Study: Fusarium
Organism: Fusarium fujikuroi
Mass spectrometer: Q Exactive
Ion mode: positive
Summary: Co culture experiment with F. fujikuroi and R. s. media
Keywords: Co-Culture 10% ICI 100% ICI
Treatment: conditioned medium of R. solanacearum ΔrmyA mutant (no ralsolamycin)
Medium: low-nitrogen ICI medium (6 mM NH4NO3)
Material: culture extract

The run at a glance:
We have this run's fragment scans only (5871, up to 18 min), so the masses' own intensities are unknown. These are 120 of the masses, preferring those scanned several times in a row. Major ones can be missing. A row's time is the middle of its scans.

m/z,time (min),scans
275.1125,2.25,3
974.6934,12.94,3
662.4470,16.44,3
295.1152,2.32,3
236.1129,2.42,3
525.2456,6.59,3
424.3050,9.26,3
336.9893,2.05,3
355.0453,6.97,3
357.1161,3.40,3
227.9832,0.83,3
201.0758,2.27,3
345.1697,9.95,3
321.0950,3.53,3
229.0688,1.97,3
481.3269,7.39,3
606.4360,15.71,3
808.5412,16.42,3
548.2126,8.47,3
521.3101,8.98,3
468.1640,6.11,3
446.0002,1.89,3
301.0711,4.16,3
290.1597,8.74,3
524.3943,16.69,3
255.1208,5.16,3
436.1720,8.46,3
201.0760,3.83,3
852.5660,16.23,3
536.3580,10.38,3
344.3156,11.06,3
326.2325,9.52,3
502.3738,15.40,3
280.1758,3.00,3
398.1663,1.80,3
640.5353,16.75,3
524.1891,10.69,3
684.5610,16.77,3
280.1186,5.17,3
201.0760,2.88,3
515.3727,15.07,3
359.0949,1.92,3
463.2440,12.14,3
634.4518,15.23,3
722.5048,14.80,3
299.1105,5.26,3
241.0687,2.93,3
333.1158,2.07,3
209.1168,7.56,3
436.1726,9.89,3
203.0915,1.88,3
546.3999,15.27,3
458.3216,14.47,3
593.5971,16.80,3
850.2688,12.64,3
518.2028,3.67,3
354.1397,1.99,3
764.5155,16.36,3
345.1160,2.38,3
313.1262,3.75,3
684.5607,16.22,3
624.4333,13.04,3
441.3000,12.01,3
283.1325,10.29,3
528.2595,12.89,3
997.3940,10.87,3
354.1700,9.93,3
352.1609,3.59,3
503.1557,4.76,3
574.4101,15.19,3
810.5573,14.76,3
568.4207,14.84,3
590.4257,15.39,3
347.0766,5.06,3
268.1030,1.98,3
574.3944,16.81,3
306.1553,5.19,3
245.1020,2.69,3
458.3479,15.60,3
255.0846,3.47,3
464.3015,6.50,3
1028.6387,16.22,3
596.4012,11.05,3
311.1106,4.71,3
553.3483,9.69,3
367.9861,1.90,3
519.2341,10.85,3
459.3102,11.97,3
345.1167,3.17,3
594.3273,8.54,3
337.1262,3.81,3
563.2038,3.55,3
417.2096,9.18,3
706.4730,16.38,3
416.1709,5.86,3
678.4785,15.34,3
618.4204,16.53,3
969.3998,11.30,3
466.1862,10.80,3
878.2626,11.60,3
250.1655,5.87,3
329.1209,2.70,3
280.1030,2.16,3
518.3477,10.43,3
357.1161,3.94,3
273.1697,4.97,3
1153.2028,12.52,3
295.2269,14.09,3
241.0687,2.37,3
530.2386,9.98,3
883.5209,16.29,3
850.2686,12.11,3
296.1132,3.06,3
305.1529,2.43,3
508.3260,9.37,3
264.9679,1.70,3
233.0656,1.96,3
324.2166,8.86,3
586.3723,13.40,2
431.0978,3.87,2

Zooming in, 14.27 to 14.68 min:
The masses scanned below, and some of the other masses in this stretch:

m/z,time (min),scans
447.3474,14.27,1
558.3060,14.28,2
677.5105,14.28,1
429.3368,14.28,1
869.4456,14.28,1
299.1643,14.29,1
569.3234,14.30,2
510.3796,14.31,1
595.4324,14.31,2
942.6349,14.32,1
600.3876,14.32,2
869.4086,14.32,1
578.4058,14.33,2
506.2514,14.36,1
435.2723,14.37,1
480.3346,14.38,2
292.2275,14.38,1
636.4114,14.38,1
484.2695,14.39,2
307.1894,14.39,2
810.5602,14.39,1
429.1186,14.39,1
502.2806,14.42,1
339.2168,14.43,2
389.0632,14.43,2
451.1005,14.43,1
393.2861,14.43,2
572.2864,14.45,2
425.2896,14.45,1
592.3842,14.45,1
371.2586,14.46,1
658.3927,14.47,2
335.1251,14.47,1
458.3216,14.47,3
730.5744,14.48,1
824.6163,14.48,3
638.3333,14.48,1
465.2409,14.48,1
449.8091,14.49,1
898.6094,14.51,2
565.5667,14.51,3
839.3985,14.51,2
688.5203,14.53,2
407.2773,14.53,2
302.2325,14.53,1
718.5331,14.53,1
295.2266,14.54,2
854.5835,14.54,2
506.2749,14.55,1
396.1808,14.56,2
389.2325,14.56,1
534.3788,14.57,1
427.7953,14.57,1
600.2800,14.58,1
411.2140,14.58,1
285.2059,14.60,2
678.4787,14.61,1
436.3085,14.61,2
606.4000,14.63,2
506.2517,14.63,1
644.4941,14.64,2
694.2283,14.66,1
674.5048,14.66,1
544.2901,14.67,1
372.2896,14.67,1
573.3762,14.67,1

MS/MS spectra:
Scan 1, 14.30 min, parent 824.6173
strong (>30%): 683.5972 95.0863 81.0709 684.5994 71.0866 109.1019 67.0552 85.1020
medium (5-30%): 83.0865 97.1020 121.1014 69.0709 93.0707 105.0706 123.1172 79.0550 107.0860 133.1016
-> Composition C47H87NO8P+; not identified further. (p = 0.99). Likely class: Glycerophospholipids.
Fragment ions:
- 67.0552 = C5H7+
- 69.0709 = C5H9+
- 71.0866 = C5H11+
- 79.0550 = C6H7+
- 81.0709 = C6H9+
- 83.0865 = C6H11+
- 85.1020 = C6H13+
- 93.0707 = C7H9+
- 95.0863 = C7H11+
- 97.1020 = C7H13+
- 105.0706 = C8H9+
- 107.0860 = C8H11+
- 109.1019 = C8H13+
- 121.1014 = C9H13+
- 123.1172 = C9H15+
- 133.1016 = C10H13+
- 683.5972 = C45H79O4+

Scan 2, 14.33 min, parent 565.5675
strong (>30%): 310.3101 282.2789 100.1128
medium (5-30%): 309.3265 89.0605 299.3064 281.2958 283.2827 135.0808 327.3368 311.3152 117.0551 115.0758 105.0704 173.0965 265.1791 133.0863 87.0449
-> Best ion formula, uncertain: C36H73N2O2+.

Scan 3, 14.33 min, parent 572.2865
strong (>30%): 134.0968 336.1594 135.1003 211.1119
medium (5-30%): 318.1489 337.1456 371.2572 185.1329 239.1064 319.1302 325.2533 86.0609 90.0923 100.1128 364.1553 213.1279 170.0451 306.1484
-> Small ions: 134.0968 C9H12N+, 100.1128 C6H14N+, 90.0923 C4H12NO+, 86.0609 C4H8NO+.

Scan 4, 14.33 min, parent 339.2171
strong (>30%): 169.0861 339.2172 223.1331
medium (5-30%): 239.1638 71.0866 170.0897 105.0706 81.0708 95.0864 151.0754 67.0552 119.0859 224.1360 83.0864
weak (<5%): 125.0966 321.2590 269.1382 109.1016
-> Likely formula C19H30O5 ([M+H]+, ion C19H31O5+). (p = 0.88).
Fragment ions:
- 67.0552 = C5H7+
- 71.0866 = C5H11+
- 81.0708 = C6H9+
- 83.0864 = C6H11+
- 95.0864 = C7H11+
- 105.0706 = C8H9+
- 109.1016 = C8H13+
- 119.0859 = C9H11+
- 125.0966 = C8H13O+
- 151.0754 = C9H11O2+
- 169.0861 = C9H13O3+
- 223.1331 = C13H19O3+
- 269.1382 = C14H21O5+
- 339.2172 = precursor

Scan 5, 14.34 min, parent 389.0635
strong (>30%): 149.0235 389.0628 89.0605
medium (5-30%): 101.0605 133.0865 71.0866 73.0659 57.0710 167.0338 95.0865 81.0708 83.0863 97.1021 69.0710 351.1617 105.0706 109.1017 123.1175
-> Small ions: 133.0865 C6H13O3+, 123.1175 C9H15+, 109.1017 C8H13+, 105.0706 C8H9+, 101.0605 C5H9O2+, 97.1021 C7H13+, 95.0865 C7H11+, 89.0605 C4H9O2+, 83.0863 C6H11+, 81.0708 C6H9+. Often a marker: 133.0865 (polyethylene glycol unit), 89.0605 (polyethylene glycol unit); isomers are possible. Tentative formulas, best first: C15H18O10P+ 0.30; C20H14NaO7+ 0.15.

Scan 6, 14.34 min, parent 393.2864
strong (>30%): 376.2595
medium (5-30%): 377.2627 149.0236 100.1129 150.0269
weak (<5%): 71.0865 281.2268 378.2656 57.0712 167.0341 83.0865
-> Best ion formula, uncertain: C21H37N4O3+. (p = 0.64).
Possible structures for C21H33N3O3 [M+NH4]+ (probability):
- CC(C)(C)C(=O)Nc1cc(NC(=O)C(C)(C)C)cc(NC(=O)C(C)(C)C)c1 (0.25)
- not listed (0.75)
Fragment ions:
- 100.1129 = C6H14N+
- 149.0236 = C8H5O3+
- 376.2595 = C21H34N3O3+

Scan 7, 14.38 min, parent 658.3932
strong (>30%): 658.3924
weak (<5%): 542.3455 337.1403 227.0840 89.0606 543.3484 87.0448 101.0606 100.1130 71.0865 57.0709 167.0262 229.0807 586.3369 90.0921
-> Small ions: 101.0606 C5H9O2+, 100.1130 C6H14N+, 90.0921 C4H12NO+, 89.0606 C4H9O2+, 87.0448 C4H7O2+, 71.0865 C5H11+, 57.0709 C4H9+. Often a marker: 89.0606 (polyethylene glycol unit); isomers are possible.

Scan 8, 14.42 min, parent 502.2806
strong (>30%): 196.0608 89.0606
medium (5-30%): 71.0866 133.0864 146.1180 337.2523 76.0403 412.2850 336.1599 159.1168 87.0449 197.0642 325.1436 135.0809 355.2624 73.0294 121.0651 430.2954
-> Best ion formula, uncertain: C28H40NO7+. The call may need more than this one scan. (p = 0.75).
Fragment ions:
- 71.0866 = C5H11+
- 73.0294 = C3H5O2+
- 87.0449 = C4H7O2+
- 121.0651 = C8H9O+
- 135.0809 = C9H11O+
- 159.1168 = C12H15+
- 196.0608 = C9H10NO4+
- 325.1436 = C20H21O4+
- 337.2523 = C24H33O+
- 412.2850 = C26H38NO3+
- 430.2954 = C26H40NO4+

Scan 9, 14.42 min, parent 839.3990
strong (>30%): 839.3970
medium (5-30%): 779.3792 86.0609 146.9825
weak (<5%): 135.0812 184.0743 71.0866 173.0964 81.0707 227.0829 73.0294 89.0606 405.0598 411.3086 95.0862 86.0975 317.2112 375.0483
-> Mass differences fit C2H4O2 to 779.3792. Small ions: 135.0812 C9H11O+, 95.0862 C7H11+, 89.0606 C4H9O2+, 86.0975 C5H12N+, 86.0609 C4H8NO+, 81.0707 C6H9+, 73.0294 C3H5O2+. Often a marker: 89.0606 (polyethylene glycol unit); isomers are possible.

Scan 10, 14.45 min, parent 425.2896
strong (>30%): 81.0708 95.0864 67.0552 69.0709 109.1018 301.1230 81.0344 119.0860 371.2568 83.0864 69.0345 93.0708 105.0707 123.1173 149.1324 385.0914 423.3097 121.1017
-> Likely formula C24H40O6 ([M+H]+, ion C24H41O6+). (p = 0.84).
Fragment ions:
- 67.0552 = C5H7+
- 69.0345 = C4H5O+
- 69.0709 = C5H9+
- 81.0344 = C5H5O+
- 81.0708 = C6H9+
- 83.0864 = C6H11+
- 93.0708 = C7H9+
- 95.0864 = C7H11+
- 105.0707 = C8H9+
- 109.1018 = C8H13+
- 119.0860 = C9H11+
- 121.1017 = C9H13+
- 123.1173 = C9H15+
- 149.1324 = C11H17+

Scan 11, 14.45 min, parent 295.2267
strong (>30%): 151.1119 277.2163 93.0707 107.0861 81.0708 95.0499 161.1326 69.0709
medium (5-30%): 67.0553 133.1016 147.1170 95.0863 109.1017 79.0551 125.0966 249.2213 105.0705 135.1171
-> A weak lead: FA 18:3;O, C18H30O3, [M+H]+. (p = 0.56).
Fragment ions:
- 67.0553 = C5H7+
- 69.0709 = C5H9+
- 79.0551 = C6H7+
- 81.0708 = C6H9+
- 93.0707 = C7H9+
- 95.0499 = C6H7O+
- 95.0863 = C7H11+
- 105.0705 = C8H9+
- 107.0861 = C8H11+
- 109.1017 = C8H13+
- 125.0966 = C8H13O+
- 133.1016 = C10H13+
- 135.1171 = C10H15+
- 147.1170 = C11H15+
- 151.1119 = C10H15O+
- 161.1326 = C12H17+
- 249.2213 = C17H29O+
- 277.2163 = C18H29O2+

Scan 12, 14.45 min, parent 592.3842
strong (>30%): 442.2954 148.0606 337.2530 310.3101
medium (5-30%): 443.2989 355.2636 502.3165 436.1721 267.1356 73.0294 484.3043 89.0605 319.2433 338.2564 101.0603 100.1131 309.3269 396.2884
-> Likely formula C33H53NO8 ([M+H]+, ion C33H54NO8+). (p = 0.79).
Fragment ions:
- 73.0294 = C3H5O2+
- 100.1131 = C6H14N+
- 101.0603 = C5H9O2+
- 148.0606 = C5H10NO4+
- 319.2433 = C24H31+
- 337.2530 = C24H33O+
- 355.2636 = C24H35O2+
- 442.2954 = C27H40NO4+
- 484.3043 = C26H44O8+•
- 502.3165 = C29H44NO6+

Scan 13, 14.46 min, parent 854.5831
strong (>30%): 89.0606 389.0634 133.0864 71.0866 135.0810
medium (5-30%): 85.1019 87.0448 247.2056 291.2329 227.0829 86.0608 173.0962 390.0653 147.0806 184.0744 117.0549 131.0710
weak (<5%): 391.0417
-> [M+NH4]+ of C43H80O15; a weak lead is CCCCCCCCCc1ccc(OCCOCCOCCOCCOCCOCCOCCOCCOCCOCCOCCOCCOCCOCCO)cc1 or something close to it. (p = 0.52).
Possible structures for C43H80O15 [M+NH4]+ (probability):
- CCCCCCCCCc1ccc(OCCOCCOCCOCCOCCOCCOCCOCCOCCOCCOCCOCCOCCOCCO)cc1 (0.32)
- CCC(C)CCC(CC)c1ccc(OCCOCCOCCOCCOCCOCCOCCOCCOCCOCCOCCOCCOCCOCCO)cc1 (0.06)
- CCCCCCC(C)(C)c1ccc(OCCOCCOCCOCCOCCOCCOCCOCCOCCOCCOCCOCCOCCOCCO)cc1 (0.04)
- not listed (0.58)
Fragment ions:
- 71.0866 = C5H11+
- 85.1019 = C6H13+
- 87.0448 = C4H7O2+
- 89.0606 = C4H9O2+
- 117.0549 = C5H9O3+
- 131.0710 = C6H11O3+
- 133.0864 = C6H13O3+
- 135.0810 = C9H11O+
- 147.0806 = C10H11O+
- 173.0962 = C12H13O+
- 247.2056 = C17H27O+
- 291.2329 = C19H31O2+

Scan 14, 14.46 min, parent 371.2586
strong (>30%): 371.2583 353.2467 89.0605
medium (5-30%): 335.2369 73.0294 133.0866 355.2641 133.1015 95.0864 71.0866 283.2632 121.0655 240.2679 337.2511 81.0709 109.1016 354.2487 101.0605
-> Best ion formula, uncertain: C24H35O3+. (p = 0.84).
Fragment ions:
- 71.0866 = C5H11+
- 73.0294 = C3H5O2+
- 81.0709 = C6H9+
- 95.0864 = C7H11+
- 101.0605 = C5H9O2+
- 109.1016 = C8H13+
- 121.0655 = C8H9O+
- 133.1015 = C10H13+
- 335.2369 = C24H31O+
- 371.2583 = precursor

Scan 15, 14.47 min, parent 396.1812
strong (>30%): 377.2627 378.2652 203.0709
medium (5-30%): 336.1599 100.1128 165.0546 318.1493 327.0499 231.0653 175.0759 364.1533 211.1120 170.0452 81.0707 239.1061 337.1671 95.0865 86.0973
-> Small ions: 100.1128 C6H14N+, 95.0865 C7H11+, 86.0973 C5H12N+, 81.0707 C6H9+.

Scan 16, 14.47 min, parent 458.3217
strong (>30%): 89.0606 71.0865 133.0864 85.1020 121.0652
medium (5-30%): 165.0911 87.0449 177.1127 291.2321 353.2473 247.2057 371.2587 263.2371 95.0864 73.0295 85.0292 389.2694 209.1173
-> Small ions: 133.0864 C6H13O3+, 121.0652 C8H9O+, 95.0864 C7H11+, 89.0606 C4H9O2+, 87.0449 C4H7O2+, 85.1020 C6H13+, 85.0292 C4H5O2+, 71.0865 C5H11+. Often a marker: 133.0864 (polyethylene glycol unit), 89.0606 (polyethylene glycol unit); isomers are possible. Tentative formulas, best first: C23H44N3O6+ 0.33.

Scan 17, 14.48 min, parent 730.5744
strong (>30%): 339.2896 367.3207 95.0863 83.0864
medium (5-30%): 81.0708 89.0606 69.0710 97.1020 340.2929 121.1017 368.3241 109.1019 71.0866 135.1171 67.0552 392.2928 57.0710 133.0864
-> Composition C41H81NO7P+; not identified further. (p = 1.00). Likely class: Glycerophospholipids.
Fragment ions:
- 57.0710 = C4H9+
- 67.0552 = C5H7+
- 69.0710 = C5H9+
- 71.0866 = C5H11+
- 81.0708 = C6H9+
- 83.0864 = C6H11+
- 95.0863 = C7H11+
- 97.1020 = C7H13+
- 109.1019 = C8H13+
- 121.1017 = C9H13+
- 135.1171 = C10H15+
- 339.2896 = C21H39O3+
- 367.3207 = C23H43O3+
- 392.2928 = C20H43NO4P+

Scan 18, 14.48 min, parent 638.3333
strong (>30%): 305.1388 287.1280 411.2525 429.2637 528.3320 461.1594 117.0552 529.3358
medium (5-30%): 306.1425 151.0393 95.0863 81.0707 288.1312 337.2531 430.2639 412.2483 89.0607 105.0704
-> Small ions: 117.0552 C5H9O3+, 105.0704 C8H9+, 95.0863 C7H11+, 89.0607 C4H9O2+, 81.0707 C6H9+.

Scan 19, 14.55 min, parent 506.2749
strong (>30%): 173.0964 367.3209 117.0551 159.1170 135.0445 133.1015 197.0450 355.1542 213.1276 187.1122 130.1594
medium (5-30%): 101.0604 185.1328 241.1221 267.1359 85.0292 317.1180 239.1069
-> Best ion formula, uncertain: C27H40NO8+. (p = 0.65).
Fragment ions:
- 85.0292 = C4H5O2+
- 101.0604 = C5H9O2+
- 117.0551 = C5H9O3+
- 133.1015 = C10H13+
- 135.0445 = C8H7O2+
- 159.1170 = C12H15+
- 173.0964 = C12H13O+
- 185.1328 = C14H17+
- 187.1122 = C13H15O+
- 197.0450 = C9H9O5+
- 213.1276 = C15H17O+
- 239.1069 = C16H15O2+
- 241.1221 = C16H17O2+

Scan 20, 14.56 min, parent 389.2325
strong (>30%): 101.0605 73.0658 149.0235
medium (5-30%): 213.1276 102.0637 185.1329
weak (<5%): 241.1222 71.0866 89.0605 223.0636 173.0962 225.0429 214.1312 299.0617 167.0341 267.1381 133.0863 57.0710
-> Likely formula C23H32O5 ([M+H]+, ion C23H33O5+). (p = 0.84).
Fragment ions:
- 71.0866 = C5H11+
- 73.0658 = C4H9O+
- 101.0605 = C5H9O2+
- 149.0235 = C8H5O3+
- 185.1329 = C14H17+
- 213.1276 = C15H17O+
- 241.1222 = C16H17O2+

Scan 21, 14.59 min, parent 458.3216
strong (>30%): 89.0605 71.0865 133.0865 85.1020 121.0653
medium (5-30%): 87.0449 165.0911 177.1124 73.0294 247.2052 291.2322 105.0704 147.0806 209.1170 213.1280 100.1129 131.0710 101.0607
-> Small ions: 133.0865 C6H13O3+, 131.0710 C6H11O3+, 121.0653 C8H9O+, 105.0704 C8H9+, 101.0607 C5H9O2+, 100.1129 C6H14N+, 89.0605 C4H9O2+, 87.0449 C4H7O2+, 85.1020 C6H13+, 73.0294 C3H5O2+, 71.0865 C5H11+. Often a marker: 133.0865 (polyethylene glycol unit), 89.0605 (polyethylene glycol unit); isomers are possible. Tentative formulas, best first: C23H44N3O6+ 0.32.

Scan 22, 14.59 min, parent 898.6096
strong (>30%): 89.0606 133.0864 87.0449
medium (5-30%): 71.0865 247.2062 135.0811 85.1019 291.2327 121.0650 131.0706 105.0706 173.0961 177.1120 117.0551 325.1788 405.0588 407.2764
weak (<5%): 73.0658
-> [M+NH4]+ of C45H84O16; a weak lead is CCCCCCCCCc1ccc(OCCOCCOCCOCCOCCOCCOCCOCCOCCOCCOCCOCCOCCOCCOCCO)cc1 or something close to it. (p = 0.52). Likely class: Phenol ethers.
Possible structures for C45H84O16 [M+NH4]+ (probability):
- CCCCCCCCCc1ccc(OCCOCCOCCOCCOCCOCCOCCOCCOCCOCCOCCOCCOCCOCCOCCO)cc1 (0.38)
- CCCCCCCCCc1ccccc1OCCOCCOCCOCCOCCOCCOCCOCCOCCOCCOCCOCCOCCOCCOCCO (0.06)
- CCC(C)CCC(CC)c1ccc(OCCOCCOCCOCCOCCOCCOCCOCCOCCOCCOCCOCCOCCOCCOCCO)cc1 (0.04)
- CCCCCCC(C)(C)c1ccc(OCCOCCOCCOCCOCCOCCOCCOCCOCCOCCOCCOCCOCCOCCOCCO)cc1 (0.04)
- CCCCCC(C)(CC)c1ccc(OCCOCCOCCOCCOCCOCCOCCOCCOCCOCCOCCOCCOCCOCCOCCO)cc1 (0.03)
- not listed (0.45)
Fragment ions:
- 71.0865 = C5H11+
- 73.0658 = C4H9O+
- 85.1019 = C6H13+
- 87.0449 = C4H7O2+
- 89.0606 = C4H9O2+
- 105.0706 = C8H9+
- 117.0551 = C5H9O3+
- 121.0650 = C8H9O+
- 131.0706 = C6H11O3+
- 133.0864 = C6H13O3+
- 135.0811 = C9H11O+
- 173.0961 = C12H13O+
- 177.1120 = C8H17O4+
- 247.2062 = C17H27O+
- 291.2327 = C19H31O2+
- 407.2764 = C31H35+

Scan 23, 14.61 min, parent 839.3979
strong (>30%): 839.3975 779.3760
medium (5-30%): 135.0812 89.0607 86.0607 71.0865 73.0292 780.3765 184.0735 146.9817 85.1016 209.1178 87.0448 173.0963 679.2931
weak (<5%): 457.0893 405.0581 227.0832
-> Small ions: 135.0812 C9H11O+, 89.0607 C4H9O2+, 87.0448 C4H7O2+, 86.0607 C4H8NO+, 85.1016 C6H13+, 73.0292 C3H5O2+, 71.0865 C5H11+. Often a marker: 89.0607 (polyethylene glycol unit); isomers are possible.

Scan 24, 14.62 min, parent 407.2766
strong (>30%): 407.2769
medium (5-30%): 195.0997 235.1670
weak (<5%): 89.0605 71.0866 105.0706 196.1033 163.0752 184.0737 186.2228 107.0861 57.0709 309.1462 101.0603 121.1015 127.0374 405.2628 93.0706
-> Best ion formula, uncertain: C22H40NaO5+. (p = 0.51).
Fragment ions:
- 57.0709 = C4H9+
- 71.0866 = C5H11+
- 105.0706 = C8H9+
- 107.0861 = C8H11+
- 163.0752 = C10H11O2+
- 195.0997 = C9H16NaO3+
- 235.1670 = C13H24NaO2+
- 407.2769 = precursor

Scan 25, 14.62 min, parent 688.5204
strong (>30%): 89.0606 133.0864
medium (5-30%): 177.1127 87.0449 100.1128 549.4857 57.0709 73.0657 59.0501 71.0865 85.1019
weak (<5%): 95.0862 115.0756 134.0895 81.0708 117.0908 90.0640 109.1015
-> Likely formula C34H70O12 ([M+NH4]+, ion C34H74NO12+). (p = 0.84). Likely class: Organooxygen compounds.
Possible structures for C34H70O12 [M+NH4]+ (probability):
- CCCCCCCCCCCCOCCOCCOCCOCCOCCOCCOCCOCCOCCOCCOCCO (0.36)
- CCCCCCCCCCC(C)OCCOCCOCCOCCOCCOCCOCCOCCOCCOCCOCCO (in silico) (0.04)
- not listed (0.60)
Fragment ions:
- 57.0709 = C4H9+
- 59.0501 = C3H7O+
- 71.0865 = C5H11+
- 73.0657 = C4H9O+
- 85.1019 = C6H13+
- 87.0449 = C4H7O2+
- 89.0606 = C4H9O2+
- 95.0862 = C7H11+
- 115.0756 = C6H11O2+
- 133.0864 = C6H13O3+
- 177.1127 = C8H17O4+

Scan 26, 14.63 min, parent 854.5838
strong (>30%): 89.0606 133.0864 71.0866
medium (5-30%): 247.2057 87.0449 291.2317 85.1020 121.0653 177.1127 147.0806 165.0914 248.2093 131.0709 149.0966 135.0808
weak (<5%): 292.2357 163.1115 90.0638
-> [M+NH4]+ of C43H80O15; a weak lead is CCCCCCCCCc1ccc(OCCOCCOCCOCCOCCOCCOCCOCCOCCOCCOCCOCCOCCOCCO)cc1 or something close to it. (p = 0.52). Likely class: Phenol ethers.
Possible structures for C43H80O15 [M+NH4]+ (probability):
- CCCCCCCCCc1ccc(OCCOCCOCCOCCOCCOCCOCCOCCOCCOCCOCCOCCOCCOCCO)cc1 (0.33)
- CCC(C)CCC(CC)c1ccc(OCCOCCOCCOCCOCCOCCOCCOCCOCCOCCOCCOCCOCCOCCO)cc1 (0.06)
- CCCCCCC(C)(C)c1ccc(OCCOCCOCCOCCOCCOCCOCCOCCOCCOCCOCCOCCOCCOCCO)cc1 (0.04)
- not listed (0.57)
Fragment ions:
- 71.0866 = C5H11+
- 85.1020 = C6H13+
- 87.0449 = C4H7O2+
- 89.0606 = C4H9O2+
- 121.0653 = C8H9O+
- 131.0709 = C6H11O3+
- 133.0864 = C6H13O3+
- 135.0808 = C9H11O+
- 147.0806 = C10H11O+
- 149.0966 = C10H13O+
- 163.1115 = C11H15O+
- 165.0914 = C10H13O2+
- 177.1127 = C8H17O4+
- 247.2057 = C17H27O+
- 291.2317 = C19H31O2+

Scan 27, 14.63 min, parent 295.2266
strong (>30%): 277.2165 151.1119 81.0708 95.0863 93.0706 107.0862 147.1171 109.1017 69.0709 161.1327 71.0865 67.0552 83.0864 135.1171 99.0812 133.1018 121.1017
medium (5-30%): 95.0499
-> Likely formula C18H30O3 ([M+H]+, ion C18H31O3+). (p = 0.81). Likely class: Fatty Acyls.
Fragment ions:
- 67.0552 = C5H7+
- 69.0709 = C5H9+
- 71.0865 = C5H11+
- 81.0708 = C6H9+
- 83.0864 = C6H11+
- 93.0706 = C7H9+
- 95.0499 = C6H7O+
- 95.0863 = C7H11+
- 99.0812 = C6H11O+
- 107.0862 = C8H11+
- 109.1017 = C8H13+
- 121.1017 = C9H13+
- 133.1018 = C10H13+
- 135.1171 = C10H15+
- 147.1171 = C11H15+
- 151.1119 = C10H15O+
- 161.1327 = C12H17+
- 277.2165 = C18H29O2+

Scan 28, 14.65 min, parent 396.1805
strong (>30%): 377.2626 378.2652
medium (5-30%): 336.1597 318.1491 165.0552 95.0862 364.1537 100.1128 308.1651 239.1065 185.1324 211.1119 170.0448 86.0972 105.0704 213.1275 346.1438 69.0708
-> Best ion formula, uncertain: C23H26NO5+.

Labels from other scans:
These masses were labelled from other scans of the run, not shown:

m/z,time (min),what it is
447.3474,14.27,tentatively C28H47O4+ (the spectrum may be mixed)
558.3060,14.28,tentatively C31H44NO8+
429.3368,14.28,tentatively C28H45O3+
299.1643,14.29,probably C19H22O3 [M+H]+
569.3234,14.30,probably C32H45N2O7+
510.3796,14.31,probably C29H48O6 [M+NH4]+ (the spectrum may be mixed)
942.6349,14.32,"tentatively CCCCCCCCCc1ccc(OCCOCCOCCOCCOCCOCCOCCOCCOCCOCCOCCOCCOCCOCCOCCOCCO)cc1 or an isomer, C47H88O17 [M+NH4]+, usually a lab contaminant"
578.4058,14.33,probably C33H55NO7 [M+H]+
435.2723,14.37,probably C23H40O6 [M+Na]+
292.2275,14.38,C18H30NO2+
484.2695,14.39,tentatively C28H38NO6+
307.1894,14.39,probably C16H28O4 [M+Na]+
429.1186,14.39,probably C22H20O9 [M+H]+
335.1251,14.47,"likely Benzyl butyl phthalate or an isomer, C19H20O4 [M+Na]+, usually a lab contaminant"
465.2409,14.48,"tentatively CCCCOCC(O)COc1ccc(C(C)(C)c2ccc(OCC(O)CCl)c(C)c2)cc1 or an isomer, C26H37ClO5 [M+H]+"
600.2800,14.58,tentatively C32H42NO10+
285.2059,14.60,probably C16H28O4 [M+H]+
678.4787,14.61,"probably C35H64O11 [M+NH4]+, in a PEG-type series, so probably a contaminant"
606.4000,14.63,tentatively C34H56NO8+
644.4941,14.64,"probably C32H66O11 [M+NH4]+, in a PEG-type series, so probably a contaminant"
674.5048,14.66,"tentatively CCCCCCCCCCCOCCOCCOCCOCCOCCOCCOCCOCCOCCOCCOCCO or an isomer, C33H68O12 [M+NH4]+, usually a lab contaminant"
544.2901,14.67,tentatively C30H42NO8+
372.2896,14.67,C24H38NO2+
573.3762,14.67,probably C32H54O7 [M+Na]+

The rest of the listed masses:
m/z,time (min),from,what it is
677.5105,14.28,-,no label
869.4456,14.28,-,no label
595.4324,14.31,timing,probably [M+NH4]+ of the molecule that gives 578.4058 (C33H55NO7)
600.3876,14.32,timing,probably [M+Na]+ of the molecule that gives 578.4058 (C33H55NO7)
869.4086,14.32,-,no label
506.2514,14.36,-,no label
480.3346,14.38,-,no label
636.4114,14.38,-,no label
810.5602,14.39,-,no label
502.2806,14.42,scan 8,tentatively C28H40NO7+
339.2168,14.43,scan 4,probably C19H30O5 [M+H]+
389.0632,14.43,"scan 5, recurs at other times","no label (perhaps background, or a peak's tail)"
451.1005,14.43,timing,probably [M+Na]+ of the molecule that gives 429.1186 (C22H20O9)
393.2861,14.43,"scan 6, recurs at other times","tentatively C21H37N4O3+ (perhaps background, or a peak's tail)"
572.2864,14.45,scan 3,no label
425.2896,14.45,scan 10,probably C24H40O6 [M+H]+
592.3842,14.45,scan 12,probably C33H53NO8 [M+H]+
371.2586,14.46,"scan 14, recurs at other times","tentatively C24H35O3+ (perhaps background, or a peak's tail)"
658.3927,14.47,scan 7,no label
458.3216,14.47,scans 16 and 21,no label
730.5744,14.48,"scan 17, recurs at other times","C41H81NO7P+ (perhaps background, or a peak's tail)"
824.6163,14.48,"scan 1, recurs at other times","C47H87NO8P+ (perhaps background, or a peak's tail)"
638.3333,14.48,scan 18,no label
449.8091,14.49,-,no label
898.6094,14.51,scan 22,"tentatively CCCCCCCCCc1ccc(OCCOCCOCCOCCOCCOCCOCCOCCOCCOCCOCCOCCOCCOCCOCCO)cc1 or an isomer, C45H84O16 [M+NH4]+, usually a lab contaminant"
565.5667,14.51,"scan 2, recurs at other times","tentatively C36H73N2O2+ (perhaps background, or a peak's tail)"
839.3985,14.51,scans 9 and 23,no label
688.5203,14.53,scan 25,"probably C34H70O12 [M+NH4]+, in a PEG-type series, so probably a contaminant"
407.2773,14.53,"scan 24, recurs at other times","tentatively C22H40NaO5+ (perhaps background, or a peak's tail)"
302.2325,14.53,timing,probably [M+NH4]+ of the molecule that gives 285.2059 (C16H28O4)
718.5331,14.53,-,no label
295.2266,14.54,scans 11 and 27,"tentatively FA 18:3;O, C18H30O3 [M+H]+"
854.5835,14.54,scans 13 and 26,"tentatively CCCCCCCCCc1ccc(OCCOCCOCCOCCOCCOCCOCCOCCOCCOCCOCCOCCOCCOCCO)cc1 or an isomer, C43H80O15 [M+NH4]+, usually a lab contaminant"
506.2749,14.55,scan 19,tentatively C27H40NO8+
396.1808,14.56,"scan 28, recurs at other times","tentatively C23H26NO5+ (perhaps background, or a peak's tail)"
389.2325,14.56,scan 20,probably C23H32O5 [M+H]+
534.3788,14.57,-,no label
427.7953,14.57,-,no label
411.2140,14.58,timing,probably [M+Na]+ of the molecule that gives 389.2325 (C23H32O5)
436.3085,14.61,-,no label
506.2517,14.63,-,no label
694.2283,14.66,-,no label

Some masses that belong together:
- At 14.33 min, 3 masses probably come from one molecule, C33H55NO7: 578.4058 [M+H]+, 600.3876 [M+Na]+ and 595.4324 [M+NH4]+.
- At 14.39 min, 2 masses probably come from one molecule, C22H20O9: 429.1186 [M+H]+ and 451.1005 [M+Na]+.
- At 14.56 min, 2 masses probably come from one molecule, C23H32O5: 389.2325 [M+H]+ and 411.2140 [M+Na]+.
- At 14.60 min, 2 masses probably come from one molecule, C16H28O4: 285.2059 [M+H]+ and 302.2325 [M+NH4]+.